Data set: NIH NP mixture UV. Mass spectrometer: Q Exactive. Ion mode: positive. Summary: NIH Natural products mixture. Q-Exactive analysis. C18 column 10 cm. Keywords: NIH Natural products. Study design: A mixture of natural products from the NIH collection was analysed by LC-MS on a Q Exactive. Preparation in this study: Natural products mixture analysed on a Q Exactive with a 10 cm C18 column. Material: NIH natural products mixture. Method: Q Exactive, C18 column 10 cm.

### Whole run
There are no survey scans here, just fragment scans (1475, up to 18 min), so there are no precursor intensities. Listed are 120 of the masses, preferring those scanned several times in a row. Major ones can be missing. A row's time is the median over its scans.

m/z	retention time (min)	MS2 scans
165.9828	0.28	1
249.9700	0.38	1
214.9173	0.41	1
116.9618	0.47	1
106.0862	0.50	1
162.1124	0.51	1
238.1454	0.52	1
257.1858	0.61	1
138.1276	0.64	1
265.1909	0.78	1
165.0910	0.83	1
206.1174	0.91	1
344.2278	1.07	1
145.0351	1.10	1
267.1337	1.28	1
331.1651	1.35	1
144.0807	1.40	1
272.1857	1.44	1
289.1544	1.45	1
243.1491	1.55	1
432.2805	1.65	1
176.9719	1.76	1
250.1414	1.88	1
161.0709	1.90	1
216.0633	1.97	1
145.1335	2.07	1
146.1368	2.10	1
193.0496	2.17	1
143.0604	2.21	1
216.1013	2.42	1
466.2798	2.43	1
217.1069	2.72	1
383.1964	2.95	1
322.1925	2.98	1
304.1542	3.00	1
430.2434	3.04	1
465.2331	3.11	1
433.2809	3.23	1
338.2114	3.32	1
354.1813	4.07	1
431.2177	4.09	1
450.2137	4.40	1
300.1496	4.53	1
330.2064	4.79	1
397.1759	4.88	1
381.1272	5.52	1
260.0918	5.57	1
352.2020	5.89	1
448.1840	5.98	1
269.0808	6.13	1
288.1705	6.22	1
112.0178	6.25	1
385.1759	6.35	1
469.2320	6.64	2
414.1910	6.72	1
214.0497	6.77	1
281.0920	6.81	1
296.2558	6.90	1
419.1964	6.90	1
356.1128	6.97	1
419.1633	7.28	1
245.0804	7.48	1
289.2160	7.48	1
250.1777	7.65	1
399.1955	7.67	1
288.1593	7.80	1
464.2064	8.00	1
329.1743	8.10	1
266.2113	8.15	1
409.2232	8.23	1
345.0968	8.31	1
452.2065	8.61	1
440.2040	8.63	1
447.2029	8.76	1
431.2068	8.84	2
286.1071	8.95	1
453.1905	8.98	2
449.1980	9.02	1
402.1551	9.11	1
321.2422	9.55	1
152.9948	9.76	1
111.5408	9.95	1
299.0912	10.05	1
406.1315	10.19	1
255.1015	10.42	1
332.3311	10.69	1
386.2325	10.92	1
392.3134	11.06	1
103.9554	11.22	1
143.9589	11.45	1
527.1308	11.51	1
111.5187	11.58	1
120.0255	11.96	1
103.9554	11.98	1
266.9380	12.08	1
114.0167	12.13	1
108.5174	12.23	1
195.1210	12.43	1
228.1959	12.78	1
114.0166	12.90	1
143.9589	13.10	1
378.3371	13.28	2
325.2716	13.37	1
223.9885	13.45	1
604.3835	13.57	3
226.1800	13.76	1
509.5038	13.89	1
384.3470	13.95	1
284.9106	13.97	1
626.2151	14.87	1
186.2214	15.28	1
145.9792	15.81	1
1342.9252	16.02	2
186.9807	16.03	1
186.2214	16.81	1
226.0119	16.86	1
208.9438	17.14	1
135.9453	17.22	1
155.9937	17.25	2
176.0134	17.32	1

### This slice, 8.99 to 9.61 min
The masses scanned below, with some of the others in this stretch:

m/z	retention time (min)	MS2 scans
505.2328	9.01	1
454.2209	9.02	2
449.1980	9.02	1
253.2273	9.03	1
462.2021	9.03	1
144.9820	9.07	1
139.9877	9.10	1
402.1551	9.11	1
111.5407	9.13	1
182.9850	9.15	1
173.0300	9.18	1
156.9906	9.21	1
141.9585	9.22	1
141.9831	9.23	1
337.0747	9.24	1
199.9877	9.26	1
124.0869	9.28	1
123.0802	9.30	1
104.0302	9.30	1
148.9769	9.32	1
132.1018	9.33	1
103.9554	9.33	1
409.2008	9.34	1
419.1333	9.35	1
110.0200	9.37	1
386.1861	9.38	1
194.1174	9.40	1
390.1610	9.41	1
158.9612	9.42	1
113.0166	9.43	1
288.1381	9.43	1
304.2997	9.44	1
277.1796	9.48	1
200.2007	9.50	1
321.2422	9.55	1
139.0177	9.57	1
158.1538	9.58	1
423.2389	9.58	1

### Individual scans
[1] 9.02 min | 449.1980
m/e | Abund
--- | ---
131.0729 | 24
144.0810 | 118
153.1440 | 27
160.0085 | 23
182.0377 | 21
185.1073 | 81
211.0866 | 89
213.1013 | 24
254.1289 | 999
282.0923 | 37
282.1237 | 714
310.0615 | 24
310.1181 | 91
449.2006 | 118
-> C25H26FN4O3+; most likely C25H25FN4O3 as [M+H]+. No structure assigned. Estimated probability 0.81. Likely class: Carboxylic acids and derivatives.
Fragment ions: m/z 449.2006 C25H26FN4O3+ (precursor); m/z 310.1181 C17H16N3O3+; m/z 282.1237 C16H16N3O2+; m/z 211.0866 C13H11N2O+; m/z 185.1073 C12H13N2+

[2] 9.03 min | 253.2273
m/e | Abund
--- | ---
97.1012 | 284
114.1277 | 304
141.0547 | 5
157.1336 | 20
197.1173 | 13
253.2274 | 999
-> [M+H]+ of C15H28N2O; best candidate, uncertain: 1,3-bis(cyclohexylmethyl)urea, O=C(NCC1CCCCC1)NCC1CCCCC1. Estimated probability 0.51. Likely class: Organic carbonic acids and derivatives.
Chance of each structure for C15H28N2O [M+H]+: 1,3-bis(cyclohexylmethyl)urea, O=C(NCC1CCCCC1)NCC1CCCCC1, p=0.51; none of these, p=0.49
Fragment ions: m/z 253.2274 C15H29N2O+ (precursor); m/z 157.1336 C8H17N2O+ loss of C7H12; m/z 114.1277 C7H16N+; m/z 97.1012 C7H13+

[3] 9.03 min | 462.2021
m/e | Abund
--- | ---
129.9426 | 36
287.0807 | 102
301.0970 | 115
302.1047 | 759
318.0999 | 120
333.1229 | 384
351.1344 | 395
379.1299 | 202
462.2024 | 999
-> Level 3: C26H27N3O5 | [M+H]+ | COc1cc(-c2nc(C(=O)NCC3CCCO3)cc3c2[nH]c2ccccc23)cc(OC)c1OC or isomer. (Harmala alkaloids).
Fragment ions: m/z 462.2024 C26H28N3O5+ (precursor); m/z 351.1344 C20H19N2O4+; m/z 333.1229 C20H17N2O3+; m/z 318.0999 C19H14N2O3+•; m/z 302.1047 C19H14N2O2+•; m/z 301.0970 C19H13N2O2+; m/z 287.0807 C18H11N2O2+

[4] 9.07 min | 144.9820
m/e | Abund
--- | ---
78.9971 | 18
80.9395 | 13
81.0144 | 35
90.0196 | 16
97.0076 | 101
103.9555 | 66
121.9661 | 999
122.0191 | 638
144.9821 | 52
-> Reads as inorganic or metal-containing ion. Estimated probability 0.80.

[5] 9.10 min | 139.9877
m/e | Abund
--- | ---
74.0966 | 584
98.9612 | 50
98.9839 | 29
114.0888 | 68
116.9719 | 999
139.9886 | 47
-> Reads as inorganic or metal-containing ion. Estimated probability 0.80.

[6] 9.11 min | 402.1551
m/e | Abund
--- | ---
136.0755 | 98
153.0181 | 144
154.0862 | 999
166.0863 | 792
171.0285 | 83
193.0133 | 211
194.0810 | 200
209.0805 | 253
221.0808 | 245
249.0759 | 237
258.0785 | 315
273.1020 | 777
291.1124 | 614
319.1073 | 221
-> [M+H]+ of C21H23NO7; best candidate, uncertain: COc1cc(NC(=O)COc2cc(O)c3c(c2)OC(C)(C)CC3=O)cc(OC)c1. Estimated probability 0.69. Likely class: Benzopyrans.
Chance of each structure for C21H23NO7 [M+H]+: COc1cc(NC(=O)COc2cc(O)c3c(c2)OC(C)(C)CC3=O)cc(OC)c1, p=0.69; COc1ccc(OC)c(NC(=O)COc2cc(O)c3c(c2)OC(C)(C)CC3=O)c1, p=0.09; none of these, p=0.22
Fragment ions: m/z 249.0759 C13H13O5+; m/z 221.0808 C12H13O4+; m/z 209.0805 C11H13O4+; m/z 194.0810 C10H12NO3+; m/z 193.0133 C9H5O5+; m/z 171.0285 C7H7O5+; m/z 166.0863 C9H12NO2+; m/z 154.0862 C8H12NO2+; m/z 153.0181 C7H5O4+; m/z 136.0755 C8H10NO+

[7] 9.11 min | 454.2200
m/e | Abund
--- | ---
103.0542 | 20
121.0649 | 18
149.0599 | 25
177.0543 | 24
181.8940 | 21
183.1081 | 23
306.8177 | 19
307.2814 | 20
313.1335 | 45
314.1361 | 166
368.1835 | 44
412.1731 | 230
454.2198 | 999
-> Tentative formulas, best first: C24H33NNaO6+ 0.18. Mass differences fit C3H6 to 412.1731.

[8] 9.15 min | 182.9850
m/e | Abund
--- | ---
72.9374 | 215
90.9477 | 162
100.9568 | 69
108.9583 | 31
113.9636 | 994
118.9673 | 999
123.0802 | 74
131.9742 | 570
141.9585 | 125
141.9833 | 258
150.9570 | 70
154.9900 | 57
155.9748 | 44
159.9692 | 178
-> Reads as inorganic or metal-containing ion. Estimated probability 0.80.

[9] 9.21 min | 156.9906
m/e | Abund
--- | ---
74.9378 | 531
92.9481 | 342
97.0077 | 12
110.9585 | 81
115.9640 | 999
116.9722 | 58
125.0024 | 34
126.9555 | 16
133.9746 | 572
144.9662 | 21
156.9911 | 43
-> Reads as inorganic or metal-containing ion. Estimated probability 0.80.

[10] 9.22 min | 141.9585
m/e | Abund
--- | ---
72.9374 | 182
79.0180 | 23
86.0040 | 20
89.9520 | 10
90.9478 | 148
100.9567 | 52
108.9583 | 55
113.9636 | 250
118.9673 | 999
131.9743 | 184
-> Reads as chromium adduct ion (CrC2H4NO3+). Estimated probability 0.67.

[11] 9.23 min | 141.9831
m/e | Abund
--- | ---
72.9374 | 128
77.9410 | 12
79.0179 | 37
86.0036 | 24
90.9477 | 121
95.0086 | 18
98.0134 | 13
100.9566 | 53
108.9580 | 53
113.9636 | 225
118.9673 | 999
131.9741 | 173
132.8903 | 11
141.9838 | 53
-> Reads as inorganic or metal-containing ion. Estimated probability 0.80.

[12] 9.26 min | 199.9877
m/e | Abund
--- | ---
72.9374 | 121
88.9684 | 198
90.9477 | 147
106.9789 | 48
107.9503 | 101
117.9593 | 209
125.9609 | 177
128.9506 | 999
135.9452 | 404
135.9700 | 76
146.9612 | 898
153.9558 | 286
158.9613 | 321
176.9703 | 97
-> Reads as inorganic or metal-containing ion. Estimated probability 0.80.

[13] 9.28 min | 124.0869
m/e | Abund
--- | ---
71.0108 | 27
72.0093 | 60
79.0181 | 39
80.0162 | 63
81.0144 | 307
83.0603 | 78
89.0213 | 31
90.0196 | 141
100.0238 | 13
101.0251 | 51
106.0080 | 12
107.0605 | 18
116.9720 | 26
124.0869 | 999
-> C6H10N3+; most likely C6H9N3 as [M+H]+. No structure assigned.

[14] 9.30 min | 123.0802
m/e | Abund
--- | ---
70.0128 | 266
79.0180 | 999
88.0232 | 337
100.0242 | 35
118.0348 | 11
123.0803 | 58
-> C8H11O+; most likely C8H10O as [M+H]+. No structure assigned. Estimated probability 0.77.
Chance of each structure for C8H10O [M+H]+: 4-Methylbenzyl alcohol, Cc1ccc(CO)cc1, p=0.26; none of these, p=0.74
Fragment ions: m/z 123.0803 C8H11O+ (precursor); m/z 79.0180 C5H3O+ loss of C3H8

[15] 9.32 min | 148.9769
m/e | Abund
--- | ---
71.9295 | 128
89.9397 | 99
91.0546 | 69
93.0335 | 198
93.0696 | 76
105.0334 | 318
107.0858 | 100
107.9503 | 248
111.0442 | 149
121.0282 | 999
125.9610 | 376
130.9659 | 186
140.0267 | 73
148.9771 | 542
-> Reads as iron adduct ion (FeC2H7NO3+). Estimated probability 0.97.

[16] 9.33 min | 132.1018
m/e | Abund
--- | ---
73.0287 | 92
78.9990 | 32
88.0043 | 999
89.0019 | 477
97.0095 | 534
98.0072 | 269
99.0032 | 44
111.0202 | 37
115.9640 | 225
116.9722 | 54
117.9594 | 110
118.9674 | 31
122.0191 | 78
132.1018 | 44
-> The ion is C6H14NO2+. Much of the strong signal is not assigned to this ion.

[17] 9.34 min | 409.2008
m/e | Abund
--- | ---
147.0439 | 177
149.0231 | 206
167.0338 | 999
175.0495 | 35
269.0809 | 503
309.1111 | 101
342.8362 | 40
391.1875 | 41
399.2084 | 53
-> C25H29O5+; most likely C25H28O5 as [M+H]+. No structure assigned. Estimated probability 0.92.
Fragment ions: m/z 309.1111 C19H17O4+; m/z 269.0809 C16H13O4+; m/z 167.0338 C8H7O4+; m/z 149.0231 C8H5O3+; m/z 147.0439 C9H7O2+

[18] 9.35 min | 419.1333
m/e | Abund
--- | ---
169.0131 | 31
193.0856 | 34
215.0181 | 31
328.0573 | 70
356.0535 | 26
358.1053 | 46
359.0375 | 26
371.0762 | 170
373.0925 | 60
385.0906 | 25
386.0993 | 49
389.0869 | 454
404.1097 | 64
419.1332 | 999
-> Gardenin A, C21H22O9, [M+H]+, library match (level 2). SMILES COc1cc(-c2cc(=O)c3c(O)c(OC)c(OC)c(OC)c3o2)cc(OC)c1OC Regioisomers cannot be ruled out by MS2. Class: Phenylpropanoids and polyketides > Flavonoids.
Fragment ions: m/z 419.1332 C21H23O9+ (precursor); m/z 404.1097 C20H20O9+•; m/z 389.0869 C19H17O9+ loss of C2H6; m/z 386.0993 C20H18O8+•; m/z 385.0906 C20H17O8+; m/z 373.0925 C19H17O8+ loss of C2H6O; m/z 371.0762 C19H15O8+; m/z 358.1053 C19H18O7+•; m/z 328.0573 C17H12O7+•; m/z 215.0181 C8H7O7+; m/z 193.0856 C11H13O3+; m/z 169.0131 C7H5O5+

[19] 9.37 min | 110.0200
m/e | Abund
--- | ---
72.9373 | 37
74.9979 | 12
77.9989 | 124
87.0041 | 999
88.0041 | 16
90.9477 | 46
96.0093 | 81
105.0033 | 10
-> Reads as inorganic or metal-containing ion. Estimated probability 0.92.

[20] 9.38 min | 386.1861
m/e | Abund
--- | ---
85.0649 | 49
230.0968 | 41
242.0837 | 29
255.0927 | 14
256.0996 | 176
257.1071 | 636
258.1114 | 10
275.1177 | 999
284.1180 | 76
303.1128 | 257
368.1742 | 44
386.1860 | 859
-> C24H24N3O2+; most likely C24H23N3O2 as [M+H]+. No structure assigned. Estimated probability 0.99. Likely class: Harmala alkaloids.
Chance of each structure for C24H23N3O2 [M+H]+: Cc1ccc(-c2[nH]c(C(=O)NCC3CCCO3)cc3c4ccccc4nc2-3)cc1, p=0.49; Cc1ccccc1-c1nc(C(=O)NCC2CCCO2)cc2c1[nH]c1ccccc12, p=0.09; none of these, p=0.42
Fragment ions: m/z 386.1860 C24H24N3O2+ (precursor); m/z 303.1128 C19H15N2O2+ loss of C5H9N; m/z 284.1180 C19H14N3+; m/z 275.1177 C18H15N2O+; m/z 257.1071 C18H13N2+; m/z 256.0996 C18H12N2+•; m/z 230.0968 C17H12N+; m/z 85.0649 C5H9O+

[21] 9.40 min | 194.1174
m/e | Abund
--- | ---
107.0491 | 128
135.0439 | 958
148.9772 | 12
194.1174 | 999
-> The ion is C11H16NO2+. Estimated probability 0.99.
Fragment ions: m/z 194.1174 C11H16NO2+ (precursor); m/z 135.0439 C8H7O2+ loss of C3H9N; m/z 107.0491 C7H7O+ loss of C4H9NO

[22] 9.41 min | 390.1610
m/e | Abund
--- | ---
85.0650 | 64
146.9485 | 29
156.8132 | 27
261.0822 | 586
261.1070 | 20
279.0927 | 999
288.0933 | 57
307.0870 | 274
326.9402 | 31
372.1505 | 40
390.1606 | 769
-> C23H21FN3O2+; most likely C23H20FN3O2 as [M+H]+. No structure assigned. Estimated probability 0.99. Likely class: Harmala alkaloids.
Fragment ions: m/z 390.1606 C23H21FN3O2+ (precursor); m/z 372.1505 C23H19FN3O+ loss of H2O; m/z 307.0870 C18H12FN2O2+ loss of C5H9N; m/z 288.0933 C18H11FN3+; m/z 279.0927 C17H12FN2O+; m/z 261.0822 C17H10FN2+; m/z 85.0650 C5H9O+

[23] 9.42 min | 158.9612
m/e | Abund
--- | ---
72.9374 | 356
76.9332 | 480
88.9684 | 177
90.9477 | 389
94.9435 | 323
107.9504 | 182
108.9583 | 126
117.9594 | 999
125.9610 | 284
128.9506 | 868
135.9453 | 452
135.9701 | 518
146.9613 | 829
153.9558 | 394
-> Reads as inorganic or metal-containing ion. Estimated probability 0.80.

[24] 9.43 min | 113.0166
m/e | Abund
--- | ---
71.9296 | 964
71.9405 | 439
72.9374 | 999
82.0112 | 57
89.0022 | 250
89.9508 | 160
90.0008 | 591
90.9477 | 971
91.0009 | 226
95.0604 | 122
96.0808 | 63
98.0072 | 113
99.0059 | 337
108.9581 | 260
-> No confident match or formula.

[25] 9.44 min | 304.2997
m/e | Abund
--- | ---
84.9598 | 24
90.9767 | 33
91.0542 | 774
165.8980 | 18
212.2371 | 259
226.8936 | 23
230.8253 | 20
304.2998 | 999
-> [M]+ of C21H38N: Benzododecinium, CCCCCCCCCCCC[N+](C)(C)Cc1ccccc1, or an isomer much like it. Estimated probability 0.97. Likely class: Benzene and substituted derivatives.
Fragment ions: m/z 304.2998 C21H38N+ (precursor); m/z 212.2371 C14H30N+ loss of C7H8; m/z 91.0542 C7H7+

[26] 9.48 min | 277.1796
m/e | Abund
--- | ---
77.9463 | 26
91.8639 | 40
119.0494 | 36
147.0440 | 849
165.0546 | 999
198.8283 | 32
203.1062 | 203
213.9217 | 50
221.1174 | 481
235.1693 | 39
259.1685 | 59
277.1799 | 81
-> The ion is C17H25O3+. Estimated probability 1.00. Likely class: Cinnamic acids and derivatives.
Fragment ions: m/z 277.1799 C17H25O3+ (precursor); m/z 259.1685 C17H23O2+ loss of H2O; m/z 221.1174 C13H17O3+ loss of C4H8; m/z 203.1062 C13H15O2+ loss of C4H10O; m/z 165.0546 C9H9O3+; m/z 147.0440 C9H7O2+

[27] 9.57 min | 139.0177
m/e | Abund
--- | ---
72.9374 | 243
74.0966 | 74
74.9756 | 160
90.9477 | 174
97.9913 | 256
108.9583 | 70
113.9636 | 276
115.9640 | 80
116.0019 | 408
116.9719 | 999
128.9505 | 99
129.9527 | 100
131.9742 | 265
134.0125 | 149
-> Reads as inorganic or metal-containing ion. Estimated probability 0.80.

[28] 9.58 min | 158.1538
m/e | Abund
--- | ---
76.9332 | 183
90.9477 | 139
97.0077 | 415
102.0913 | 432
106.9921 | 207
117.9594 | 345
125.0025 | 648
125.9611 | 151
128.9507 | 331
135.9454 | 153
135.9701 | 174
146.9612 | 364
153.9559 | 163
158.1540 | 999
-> Tentative composition C9H20NO+. Much of the strong signal is not assigned to this ion.

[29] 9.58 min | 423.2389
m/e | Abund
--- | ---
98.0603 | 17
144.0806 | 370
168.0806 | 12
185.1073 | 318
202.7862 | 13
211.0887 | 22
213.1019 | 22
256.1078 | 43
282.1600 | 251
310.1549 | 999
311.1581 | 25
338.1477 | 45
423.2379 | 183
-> Likely CC(C)C(C(=O)NC1CCCC1)N1C(=O)N2CCc3c([nH]c4ccccc34)C2(C)C1=O or a close isomer (C24H30N4O3, [M+H]+). Estimated probability 0.80. Likely class: Carboxylic acids and derivatives.
Fragment ions: m/z 423.2379 C24H31N4O3+ (precursor); m/z 310.1549 C18H20N3O2+; m/z 282.1600 C17H20N3O+; m/z 256.1078 C14H14N3O2+; m/z 185.1073 C12H13N2+; m/z 144.0806 C10H10N+

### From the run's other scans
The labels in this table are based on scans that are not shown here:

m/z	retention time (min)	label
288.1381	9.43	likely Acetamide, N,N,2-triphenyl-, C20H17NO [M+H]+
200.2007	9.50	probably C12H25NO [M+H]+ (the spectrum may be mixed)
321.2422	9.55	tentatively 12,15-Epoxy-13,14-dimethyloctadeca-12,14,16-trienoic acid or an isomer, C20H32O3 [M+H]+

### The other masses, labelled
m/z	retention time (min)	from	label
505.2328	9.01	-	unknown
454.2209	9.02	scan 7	unknown
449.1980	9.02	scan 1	probably C25H25FN4O3 [M+H]+
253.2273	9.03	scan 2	tentatively 1,3-bis(cyclohexylmethyl)urea, C15H28N2O [M+H]+, usually a lab contaminant
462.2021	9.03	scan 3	tentatively COc1cc(-c2nc(C(=O)NCC3CCCO3)cc3c2[nH]c2ccccc23)cc(OC)c1OC or an isomer, C26H27N3O5 [M+H]+
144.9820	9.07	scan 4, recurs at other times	probably an inorganic or metal-containing ion (perhaps background, or a peak's tail)
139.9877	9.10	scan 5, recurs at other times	probably an inorganic or metal-containing ion (perhaps background, or a peak's tail)
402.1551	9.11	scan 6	tentatively COc1cc(NC(=O)COc2cc(O)c3c(c2)OC(C)(C)CC3=O)cc(OC)c1, C21H23NO7 [M+H]+
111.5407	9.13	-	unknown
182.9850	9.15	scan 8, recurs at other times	probably an inorganic or metal-containing ion (perhaps background, or a peak's tail)
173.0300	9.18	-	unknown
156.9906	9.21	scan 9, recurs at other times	probably an inorganic or metal-containing ion (perhaps background, or a peak's tail)
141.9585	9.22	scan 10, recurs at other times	probably a chromium adduct ion (perhaps background, or a peak's tail)
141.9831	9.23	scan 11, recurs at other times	probably an inorganic or metal-containing ion (perhaps background, or a peak's tail)
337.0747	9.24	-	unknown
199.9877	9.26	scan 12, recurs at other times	probably an inorganic or metal-containing ion (perhaps background, or a peak's tail)
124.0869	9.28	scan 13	probably C6H9N3 [M+H]+
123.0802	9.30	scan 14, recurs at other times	probably C8H10O [M+H]+ (perhaps background, or a peak's tail)
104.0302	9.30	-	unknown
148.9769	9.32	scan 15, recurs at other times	probably an iron adduct ion (perhaps background, or a peak's tail)
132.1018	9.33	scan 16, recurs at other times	probably C6H14NO2+ (the spectrum may be mixed) (perhaps background, or a peak's tail)
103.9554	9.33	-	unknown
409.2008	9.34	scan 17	probably C25H28O5 [M+H]+
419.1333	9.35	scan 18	putatively Gardenin A, C21H22O9 [M+H]+
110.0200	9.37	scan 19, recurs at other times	probably an inorganic or metal-containing ion (perhaps background, or a peak's tail)
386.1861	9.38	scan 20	probably C24H23N3O2 [M+H]+
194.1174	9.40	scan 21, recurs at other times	C11H16NO2+ (perhaps background, or a peak's tail)
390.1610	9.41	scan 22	probably C23H20FN3O2 [M+H]+
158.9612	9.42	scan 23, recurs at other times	probably an inorganic or metal-containing ion (perhaps background, or a peak's tail)
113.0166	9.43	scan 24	unknown
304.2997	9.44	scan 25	Benzododecinium or an isomer, C21H38N [M]+, usually a lab contaminant
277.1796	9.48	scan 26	C17H25O3+
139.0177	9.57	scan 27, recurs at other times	probably an inorganic or metal-containing ion (perhaps background, or a peak's tail)
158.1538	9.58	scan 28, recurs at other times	tentatively C9H20NO+ (the spectrum may be mixed) (perhaps background, or a peak's tail)
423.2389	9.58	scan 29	likely CC(C)C(C(=O)NC1CCCC1)N1C(=O)N2CCc3c([nH]c4ccccc34)C2(C)C1=O or an isomer, C24H30N4O3 [M+H]+